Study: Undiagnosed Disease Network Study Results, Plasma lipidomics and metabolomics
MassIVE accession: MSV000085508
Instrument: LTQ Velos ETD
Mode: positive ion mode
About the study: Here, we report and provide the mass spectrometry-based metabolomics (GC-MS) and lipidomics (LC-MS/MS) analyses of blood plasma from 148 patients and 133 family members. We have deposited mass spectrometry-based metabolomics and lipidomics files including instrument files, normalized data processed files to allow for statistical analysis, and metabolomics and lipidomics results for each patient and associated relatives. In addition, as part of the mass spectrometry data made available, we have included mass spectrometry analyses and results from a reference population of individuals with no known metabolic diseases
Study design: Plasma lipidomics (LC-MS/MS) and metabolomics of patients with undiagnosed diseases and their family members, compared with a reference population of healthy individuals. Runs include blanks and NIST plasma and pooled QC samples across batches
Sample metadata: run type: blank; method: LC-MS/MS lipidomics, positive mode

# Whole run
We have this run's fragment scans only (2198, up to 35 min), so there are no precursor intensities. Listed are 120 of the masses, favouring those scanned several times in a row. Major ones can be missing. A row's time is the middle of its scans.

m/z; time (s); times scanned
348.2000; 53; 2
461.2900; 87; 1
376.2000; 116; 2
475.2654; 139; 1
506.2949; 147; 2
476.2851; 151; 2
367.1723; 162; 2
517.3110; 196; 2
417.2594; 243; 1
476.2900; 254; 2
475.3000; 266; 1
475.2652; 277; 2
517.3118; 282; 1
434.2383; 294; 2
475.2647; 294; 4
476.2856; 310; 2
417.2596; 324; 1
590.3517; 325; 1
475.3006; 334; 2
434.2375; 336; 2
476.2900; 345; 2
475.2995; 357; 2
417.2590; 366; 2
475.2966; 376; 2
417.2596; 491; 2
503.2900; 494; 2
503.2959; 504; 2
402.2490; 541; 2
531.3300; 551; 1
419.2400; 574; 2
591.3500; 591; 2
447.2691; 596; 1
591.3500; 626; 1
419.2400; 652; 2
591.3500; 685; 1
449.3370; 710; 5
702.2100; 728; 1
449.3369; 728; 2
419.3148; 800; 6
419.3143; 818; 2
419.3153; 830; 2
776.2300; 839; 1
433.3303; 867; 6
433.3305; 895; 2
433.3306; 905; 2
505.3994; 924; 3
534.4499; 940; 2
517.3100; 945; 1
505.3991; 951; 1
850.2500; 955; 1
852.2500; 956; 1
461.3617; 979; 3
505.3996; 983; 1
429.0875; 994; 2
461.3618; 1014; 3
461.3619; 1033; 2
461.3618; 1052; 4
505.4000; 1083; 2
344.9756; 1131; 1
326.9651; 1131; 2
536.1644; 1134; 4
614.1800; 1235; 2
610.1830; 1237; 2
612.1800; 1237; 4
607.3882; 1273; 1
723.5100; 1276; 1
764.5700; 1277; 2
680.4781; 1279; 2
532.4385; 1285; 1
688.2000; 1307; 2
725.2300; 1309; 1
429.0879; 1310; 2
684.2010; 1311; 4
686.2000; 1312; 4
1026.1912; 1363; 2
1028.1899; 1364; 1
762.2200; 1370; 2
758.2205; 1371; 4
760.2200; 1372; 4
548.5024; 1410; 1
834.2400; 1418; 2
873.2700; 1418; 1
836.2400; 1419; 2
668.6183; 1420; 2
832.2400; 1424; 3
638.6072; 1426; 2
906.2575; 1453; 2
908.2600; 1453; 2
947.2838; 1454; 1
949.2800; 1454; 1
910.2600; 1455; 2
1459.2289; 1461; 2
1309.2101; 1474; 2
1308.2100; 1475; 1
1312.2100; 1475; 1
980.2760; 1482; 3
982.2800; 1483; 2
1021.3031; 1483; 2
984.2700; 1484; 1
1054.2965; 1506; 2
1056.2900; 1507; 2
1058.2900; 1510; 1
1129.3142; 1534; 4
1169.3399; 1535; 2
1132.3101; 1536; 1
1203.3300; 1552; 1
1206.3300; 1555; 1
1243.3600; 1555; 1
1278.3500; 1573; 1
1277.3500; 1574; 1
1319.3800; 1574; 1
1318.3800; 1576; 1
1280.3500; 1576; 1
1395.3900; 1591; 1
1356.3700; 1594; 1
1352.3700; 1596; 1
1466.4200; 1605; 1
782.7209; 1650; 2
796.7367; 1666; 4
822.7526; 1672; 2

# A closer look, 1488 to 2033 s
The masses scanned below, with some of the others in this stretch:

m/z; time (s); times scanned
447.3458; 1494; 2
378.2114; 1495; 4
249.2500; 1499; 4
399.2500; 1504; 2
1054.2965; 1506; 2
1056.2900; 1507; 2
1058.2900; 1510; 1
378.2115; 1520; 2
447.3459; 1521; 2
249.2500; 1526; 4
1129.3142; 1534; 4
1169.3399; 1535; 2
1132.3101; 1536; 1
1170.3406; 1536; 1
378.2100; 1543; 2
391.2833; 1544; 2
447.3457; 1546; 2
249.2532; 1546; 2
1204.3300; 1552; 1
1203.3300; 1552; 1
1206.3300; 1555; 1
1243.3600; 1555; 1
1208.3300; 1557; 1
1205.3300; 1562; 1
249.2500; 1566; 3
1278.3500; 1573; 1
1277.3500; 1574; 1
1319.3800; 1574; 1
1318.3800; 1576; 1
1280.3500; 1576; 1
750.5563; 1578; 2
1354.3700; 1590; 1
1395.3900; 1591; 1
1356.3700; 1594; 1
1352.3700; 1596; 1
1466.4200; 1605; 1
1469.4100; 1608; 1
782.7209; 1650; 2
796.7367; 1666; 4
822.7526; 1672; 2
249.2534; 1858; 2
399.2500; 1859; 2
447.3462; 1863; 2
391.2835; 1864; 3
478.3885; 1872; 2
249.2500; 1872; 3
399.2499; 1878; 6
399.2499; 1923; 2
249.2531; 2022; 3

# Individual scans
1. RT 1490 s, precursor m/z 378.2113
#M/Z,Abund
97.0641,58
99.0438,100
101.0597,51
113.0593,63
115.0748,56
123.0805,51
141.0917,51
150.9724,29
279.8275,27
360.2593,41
Ion formula probably C17H32NO8+. The call may need more than this one scan. (p = 0.50).
Peaks:
141.0917: C8H13O2+
123.0805: C8H11O+
115.0748: C6H11O2+
113.0593: C6H9O2+
101.0597: C5H9O2+
99.0438: C5H7O2+
97.0641: C6H9O+

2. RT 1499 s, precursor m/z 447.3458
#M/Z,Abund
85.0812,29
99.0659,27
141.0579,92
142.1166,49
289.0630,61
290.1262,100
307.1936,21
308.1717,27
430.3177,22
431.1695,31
Ion formula probably C28H47O4+. A better scan would help confirm this. Some main peaks are unassigned, so the spectrum may be mixed.

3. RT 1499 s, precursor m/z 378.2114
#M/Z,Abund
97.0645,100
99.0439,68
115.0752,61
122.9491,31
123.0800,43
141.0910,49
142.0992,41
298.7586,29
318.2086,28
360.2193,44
Ion formula probably C17H32NO8+. The call may need more than this one scan. (p = 0.52).
Peaks:
141.0910: C8H13O2+
123.0800: C8H11O+
115.0752: C6H11O2+
99.0439: C5H7O2+
97.0645: C6H9O+

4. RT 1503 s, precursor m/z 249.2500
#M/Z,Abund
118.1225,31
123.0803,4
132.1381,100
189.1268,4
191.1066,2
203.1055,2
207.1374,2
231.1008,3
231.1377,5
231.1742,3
No confident match or formula.

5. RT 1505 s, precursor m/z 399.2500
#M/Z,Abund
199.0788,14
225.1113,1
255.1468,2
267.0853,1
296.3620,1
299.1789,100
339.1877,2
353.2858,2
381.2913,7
Likely Tri(butoxyethyl)phosphate, CCCCOCCOP(=O)(OCCOCCCC)OCCOCCCC (C18H39O7P, [M+H]+). (p = 0.85). Likely class: Organic phosphoric acids and derivatives. A better scan would help confirm this.
Peaks:
299.1789: C16H28O3P+
Possible structures for C18H39O7P [M+H]+ (probability):
85% Tri(butoxyethyl)phosphate, CCCCOCCOP(=O)(OCCOCCCC)OCCOCCCC
15% something else

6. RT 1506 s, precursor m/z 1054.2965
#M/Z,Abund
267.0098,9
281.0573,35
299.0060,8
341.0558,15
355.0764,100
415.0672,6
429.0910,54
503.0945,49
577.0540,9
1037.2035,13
Likely siloxane background ion. A better scan would help confirm this. (p = 0.93)

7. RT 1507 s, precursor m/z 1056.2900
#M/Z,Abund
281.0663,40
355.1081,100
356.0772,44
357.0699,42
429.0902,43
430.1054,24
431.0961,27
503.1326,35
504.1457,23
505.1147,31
Likely siloxane background ion. A better scan would help confirm this. (p = 0.93)

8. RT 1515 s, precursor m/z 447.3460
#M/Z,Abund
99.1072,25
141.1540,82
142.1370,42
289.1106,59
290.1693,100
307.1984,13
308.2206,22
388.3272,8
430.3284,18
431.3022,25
Ion formula probably C28H47O4+. A better scan would help confirm this. Some main peaks are unassigned, so the spectrum may be mixed.

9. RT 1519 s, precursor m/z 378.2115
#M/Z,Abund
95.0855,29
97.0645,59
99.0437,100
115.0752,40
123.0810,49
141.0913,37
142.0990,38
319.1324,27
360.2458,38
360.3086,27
Ion formula probably C17H32NO8+. A better scan would help confirm this. (p = 0.70).
Peaks:
141.0913: C8H13O2+
123.0810: C8H11O+
115.0752: C6H11O2+
99.0437: C5H7O2+
97.0645: C6H9O+
95.0855: C7H11+

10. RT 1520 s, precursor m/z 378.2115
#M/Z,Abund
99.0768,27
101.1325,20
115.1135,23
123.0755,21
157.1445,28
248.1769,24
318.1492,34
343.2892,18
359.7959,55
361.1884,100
Ion formula probably C17H32NO8+. A better scan would help confirm this.

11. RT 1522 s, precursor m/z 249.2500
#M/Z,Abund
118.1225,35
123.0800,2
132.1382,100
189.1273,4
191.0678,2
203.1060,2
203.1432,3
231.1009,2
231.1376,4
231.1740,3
No confident match or formula.

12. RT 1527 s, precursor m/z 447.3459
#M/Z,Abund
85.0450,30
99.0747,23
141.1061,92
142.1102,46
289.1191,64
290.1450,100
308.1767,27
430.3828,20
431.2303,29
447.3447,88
Ion formula probably C28H47O4+. A better scan would help confirm this. Some main peaks are unassigned, so the spectrum may be mixed.

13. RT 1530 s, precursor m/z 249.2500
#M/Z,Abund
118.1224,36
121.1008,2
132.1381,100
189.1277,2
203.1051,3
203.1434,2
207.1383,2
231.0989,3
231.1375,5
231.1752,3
No confident match or formula.

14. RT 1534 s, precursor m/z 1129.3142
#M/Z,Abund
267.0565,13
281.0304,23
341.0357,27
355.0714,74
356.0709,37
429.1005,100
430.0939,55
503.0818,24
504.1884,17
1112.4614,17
Likely siloxane background ion. A better scan would help confirm this. (p = 0.93)

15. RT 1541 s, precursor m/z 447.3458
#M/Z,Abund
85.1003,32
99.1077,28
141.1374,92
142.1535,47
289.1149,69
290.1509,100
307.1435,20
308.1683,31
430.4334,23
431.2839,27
Ion formula probably C28H47O4+. A better scan would help confirm this. Some main peaks are unassigned, so the spectrum may be mixed.

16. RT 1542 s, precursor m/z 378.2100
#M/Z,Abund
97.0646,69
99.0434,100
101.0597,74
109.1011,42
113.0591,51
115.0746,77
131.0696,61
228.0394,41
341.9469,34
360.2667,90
Ion formula probably C17H32NO8+. A better scan would help confirm this. (p = 0.70).
Peaks:
131.0696: C6H11O3+
115.0746: C6H11O2+
113.0591: C6H9O2+
109.1011: C8H13+
101.0597: C5H9O2+
99.0434: C5H7O2+
97.0646: C6H9O+

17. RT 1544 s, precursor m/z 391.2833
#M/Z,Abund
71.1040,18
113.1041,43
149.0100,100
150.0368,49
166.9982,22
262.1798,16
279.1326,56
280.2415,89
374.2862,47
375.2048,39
Ion formula C24H39O4+; adduct and structure open. A better scan would help confirm this. Some main peaks are unassigned, so the spectrum may be mixed.

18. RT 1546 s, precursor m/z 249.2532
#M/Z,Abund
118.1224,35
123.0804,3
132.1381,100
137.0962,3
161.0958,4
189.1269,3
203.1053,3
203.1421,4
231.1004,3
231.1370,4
By mass alone: 132.1381 C7H18NO+, 118.1224 C6H16NO+.

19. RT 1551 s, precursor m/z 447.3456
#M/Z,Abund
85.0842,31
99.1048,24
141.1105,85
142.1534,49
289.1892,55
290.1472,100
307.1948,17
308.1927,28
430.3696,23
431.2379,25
Ion formula probably C28H47O4+. A better scan would help confirm this. Some main peaks are unassigned, so the spectrum may be mixed.

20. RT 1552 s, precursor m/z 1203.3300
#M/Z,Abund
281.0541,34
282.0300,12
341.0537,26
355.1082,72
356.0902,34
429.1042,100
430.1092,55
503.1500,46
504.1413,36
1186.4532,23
Likely siloxane background ion. A better scan would help confirm this. (p = 0.93)

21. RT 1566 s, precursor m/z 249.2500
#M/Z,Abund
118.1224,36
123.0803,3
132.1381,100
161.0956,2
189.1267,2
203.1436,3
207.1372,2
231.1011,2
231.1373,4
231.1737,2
Unknown.

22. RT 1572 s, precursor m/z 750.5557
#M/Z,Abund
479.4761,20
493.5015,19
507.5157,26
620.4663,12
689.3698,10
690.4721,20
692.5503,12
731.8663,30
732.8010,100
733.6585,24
Ion formula probably C45H78NNaO4P+.

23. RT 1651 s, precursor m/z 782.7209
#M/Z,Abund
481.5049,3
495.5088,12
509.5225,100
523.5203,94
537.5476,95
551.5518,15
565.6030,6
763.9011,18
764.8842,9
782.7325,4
Ion formula C48H96NO6+; adduct and structure open.

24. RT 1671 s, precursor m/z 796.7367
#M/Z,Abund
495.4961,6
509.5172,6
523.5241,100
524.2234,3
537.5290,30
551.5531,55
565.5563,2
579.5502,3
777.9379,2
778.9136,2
Ion formula C49H98NO6+; adduct and structure open. A better scan would help confirm this. Some main peaks are unassigned, so the spectrum may be mixed.

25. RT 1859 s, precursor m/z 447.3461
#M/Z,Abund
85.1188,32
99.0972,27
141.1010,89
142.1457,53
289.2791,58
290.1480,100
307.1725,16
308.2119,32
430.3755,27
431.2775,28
Ion formula probably C28H47O4+. A better scan would help confirm this. Some main peaks are unassigned, so the spectrum may be mixed.

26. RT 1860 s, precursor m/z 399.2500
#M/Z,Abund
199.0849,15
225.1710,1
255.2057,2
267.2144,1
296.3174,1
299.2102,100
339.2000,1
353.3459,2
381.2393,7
Ion formula C18H40O7P+; adduct and structure open. A better scan would help confirm this. Some main peaks are unassigned, so the spectrum may be mixed.

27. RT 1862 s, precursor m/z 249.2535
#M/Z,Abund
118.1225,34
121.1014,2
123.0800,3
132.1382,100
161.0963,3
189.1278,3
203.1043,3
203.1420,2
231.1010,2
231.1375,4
By mass alone: 132.1382 C7H18NO+, 118.1225 C6H16NO+.

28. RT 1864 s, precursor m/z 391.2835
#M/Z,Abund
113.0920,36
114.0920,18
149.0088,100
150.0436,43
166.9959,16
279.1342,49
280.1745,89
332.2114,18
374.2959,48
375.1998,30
Ion formula C24H39O4+; adduct and structure open. A better scan would help confirm this. Some main peaks are unassigned, so the spectrum may be mixed.

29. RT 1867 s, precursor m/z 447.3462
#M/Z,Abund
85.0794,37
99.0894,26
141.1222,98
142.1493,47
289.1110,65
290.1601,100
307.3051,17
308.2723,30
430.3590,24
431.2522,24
Ion formula probably C28H47O4+. A better scan would help confirm this. Some main peaks are unassigned, so the spectrum may be mixed.

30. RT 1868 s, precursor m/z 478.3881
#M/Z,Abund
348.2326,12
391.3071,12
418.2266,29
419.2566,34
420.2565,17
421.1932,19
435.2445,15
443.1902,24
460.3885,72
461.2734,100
Ion formula probably C29H52NO4+. A better scan would help confirm this.

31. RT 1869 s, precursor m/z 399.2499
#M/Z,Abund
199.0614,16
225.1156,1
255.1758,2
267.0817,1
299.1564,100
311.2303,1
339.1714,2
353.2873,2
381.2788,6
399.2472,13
Ion formula C18H40O7P+; adduct and structure open. A better scan would help confirm this. Some main peaks are unassigned, so the spectrum may be mixed.

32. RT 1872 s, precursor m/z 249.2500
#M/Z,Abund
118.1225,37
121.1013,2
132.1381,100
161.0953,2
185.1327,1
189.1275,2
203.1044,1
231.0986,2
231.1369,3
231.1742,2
Unassigned.

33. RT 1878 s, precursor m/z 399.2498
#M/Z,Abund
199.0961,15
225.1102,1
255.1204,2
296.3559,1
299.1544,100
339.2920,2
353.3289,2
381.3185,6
Ion formula C18H40O7P+; adduct and structure open. A better scan would help confirm this. Some main peaks are unassigned, so the spectrum may be mixed.

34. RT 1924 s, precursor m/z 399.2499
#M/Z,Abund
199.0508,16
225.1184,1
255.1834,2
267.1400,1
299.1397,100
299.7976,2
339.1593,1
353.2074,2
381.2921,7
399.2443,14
Ion formula C18H40O7P+; adduct and structure open. A better scan would help confirm this. Some main peaks are unassigned, so the spectrum may be mixed.

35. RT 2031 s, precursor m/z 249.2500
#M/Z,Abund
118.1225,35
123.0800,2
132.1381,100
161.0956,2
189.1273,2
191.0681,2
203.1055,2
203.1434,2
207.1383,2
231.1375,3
Not annotated.

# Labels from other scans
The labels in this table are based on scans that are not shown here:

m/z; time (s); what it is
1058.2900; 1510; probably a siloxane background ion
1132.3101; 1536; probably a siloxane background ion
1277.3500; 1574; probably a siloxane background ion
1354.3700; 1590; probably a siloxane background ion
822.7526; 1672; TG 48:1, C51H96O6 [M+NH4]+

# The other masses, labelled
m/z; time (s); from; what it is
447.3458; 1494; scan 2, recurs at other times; tentatively C28H47O4+ (the spectrum may be mixed) (perhaps background, or a peak's tail)
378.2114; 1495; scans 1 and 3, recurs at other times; tentatively C17H32NO8+ (perhaps background, or a peak's tail)
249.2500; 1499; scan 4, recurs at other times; unknown (perhaps background, or a peak's tail)
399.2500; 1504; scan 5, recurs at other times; likely Tri(butoxyethyl)phosphate, C18H39O7P [M+H]+, usually a lab contaminant (perhaps background, or a peak's tail)
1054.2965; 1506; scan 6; probably a siloxane background ion
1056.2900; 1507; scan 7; probably a siloxane background ion
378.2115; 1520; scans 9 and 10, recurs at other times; tentatively C17H32NO8+ (perhaps background, or a peak's tail)
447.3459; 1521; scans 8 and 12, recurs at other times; tentatively C28H47O4+ (the spectrum may be mixed) (perhaps background, or a peak's tail)
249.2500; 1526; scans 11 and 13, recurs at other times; unknown (perhaps background, or a peak's tail)
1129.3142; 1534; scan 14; probably a siloxane background ion
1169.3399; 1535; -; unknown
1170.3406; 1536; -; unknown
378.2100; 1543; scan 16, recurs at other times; tentatively C17H32NO8+ (perhaps background, or a peak's tail)
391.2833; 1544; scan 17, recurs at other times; probably C24H39O4+ (the spectrum may be mixed) (perhaps background, or a peak's tail)
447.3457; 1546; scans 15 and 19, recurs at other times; tentatively C28H47O4+ (the spectrum may be mixed) (perhaps background, or a peak's tail)
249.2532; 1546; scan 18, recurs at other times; unknown (perhaps background, or a peak's tail)
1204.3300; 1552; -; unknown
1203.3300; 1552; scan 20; probably a siloxane background ion
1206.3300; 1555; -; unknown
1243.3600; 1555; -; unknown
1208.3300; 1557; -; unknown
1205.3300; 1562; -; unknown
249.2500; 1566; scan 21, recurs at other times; unknown (perhaps background, or a peak's tail)
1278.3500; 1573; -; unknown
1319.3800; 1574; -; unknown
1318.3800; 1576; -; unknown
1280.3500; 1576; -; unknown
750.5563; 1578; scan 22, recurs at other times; tentatively C45H78NNaO4P+ (perhaps background, or a peak's tail)
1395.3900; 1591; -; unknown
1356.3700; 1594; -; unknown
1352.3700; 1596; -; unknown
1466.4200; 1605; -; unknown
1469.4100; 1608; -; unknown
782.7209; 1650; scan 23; probably C48H96NO6+
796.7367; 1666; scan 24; probably C49H98NO6+ (the spectrum may be mixed)
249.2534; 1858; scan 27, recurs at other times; unknown (perhaps background, or a peak's tail)
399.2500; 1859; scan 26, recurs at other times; probably C18H40O7P+ (the spectrum may be mixed) (perhaps background, or a peak's tail)
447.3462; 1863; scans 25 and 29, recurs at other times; tentatively C28H47O4+ (the spectrum may be mixed) (perhaps background, or a peak's tail)
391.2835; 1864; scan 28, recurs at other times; probably C24H39O4+ (the spectrum may be mixed) (perhaps background, or a peak's tail)
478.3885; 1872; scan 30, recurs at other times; tentatively C29H52NO4+ (perhaps background, or a peak's tail)
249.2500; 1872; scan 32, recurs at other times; unknown (perhaps background, or a peak's tail)
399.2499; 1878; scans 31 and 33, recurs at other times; probably C18H40O7P+ (the spectrum may be mixed) (perhaps background, or a peak's tail)
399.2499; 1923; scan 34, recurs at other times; probably C18H40O7P+ (the spectrum may be mixed) (perhaps background, or a peak's tail)
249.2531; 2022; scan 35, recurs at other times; unknown (perhaps background, or a peak's tail)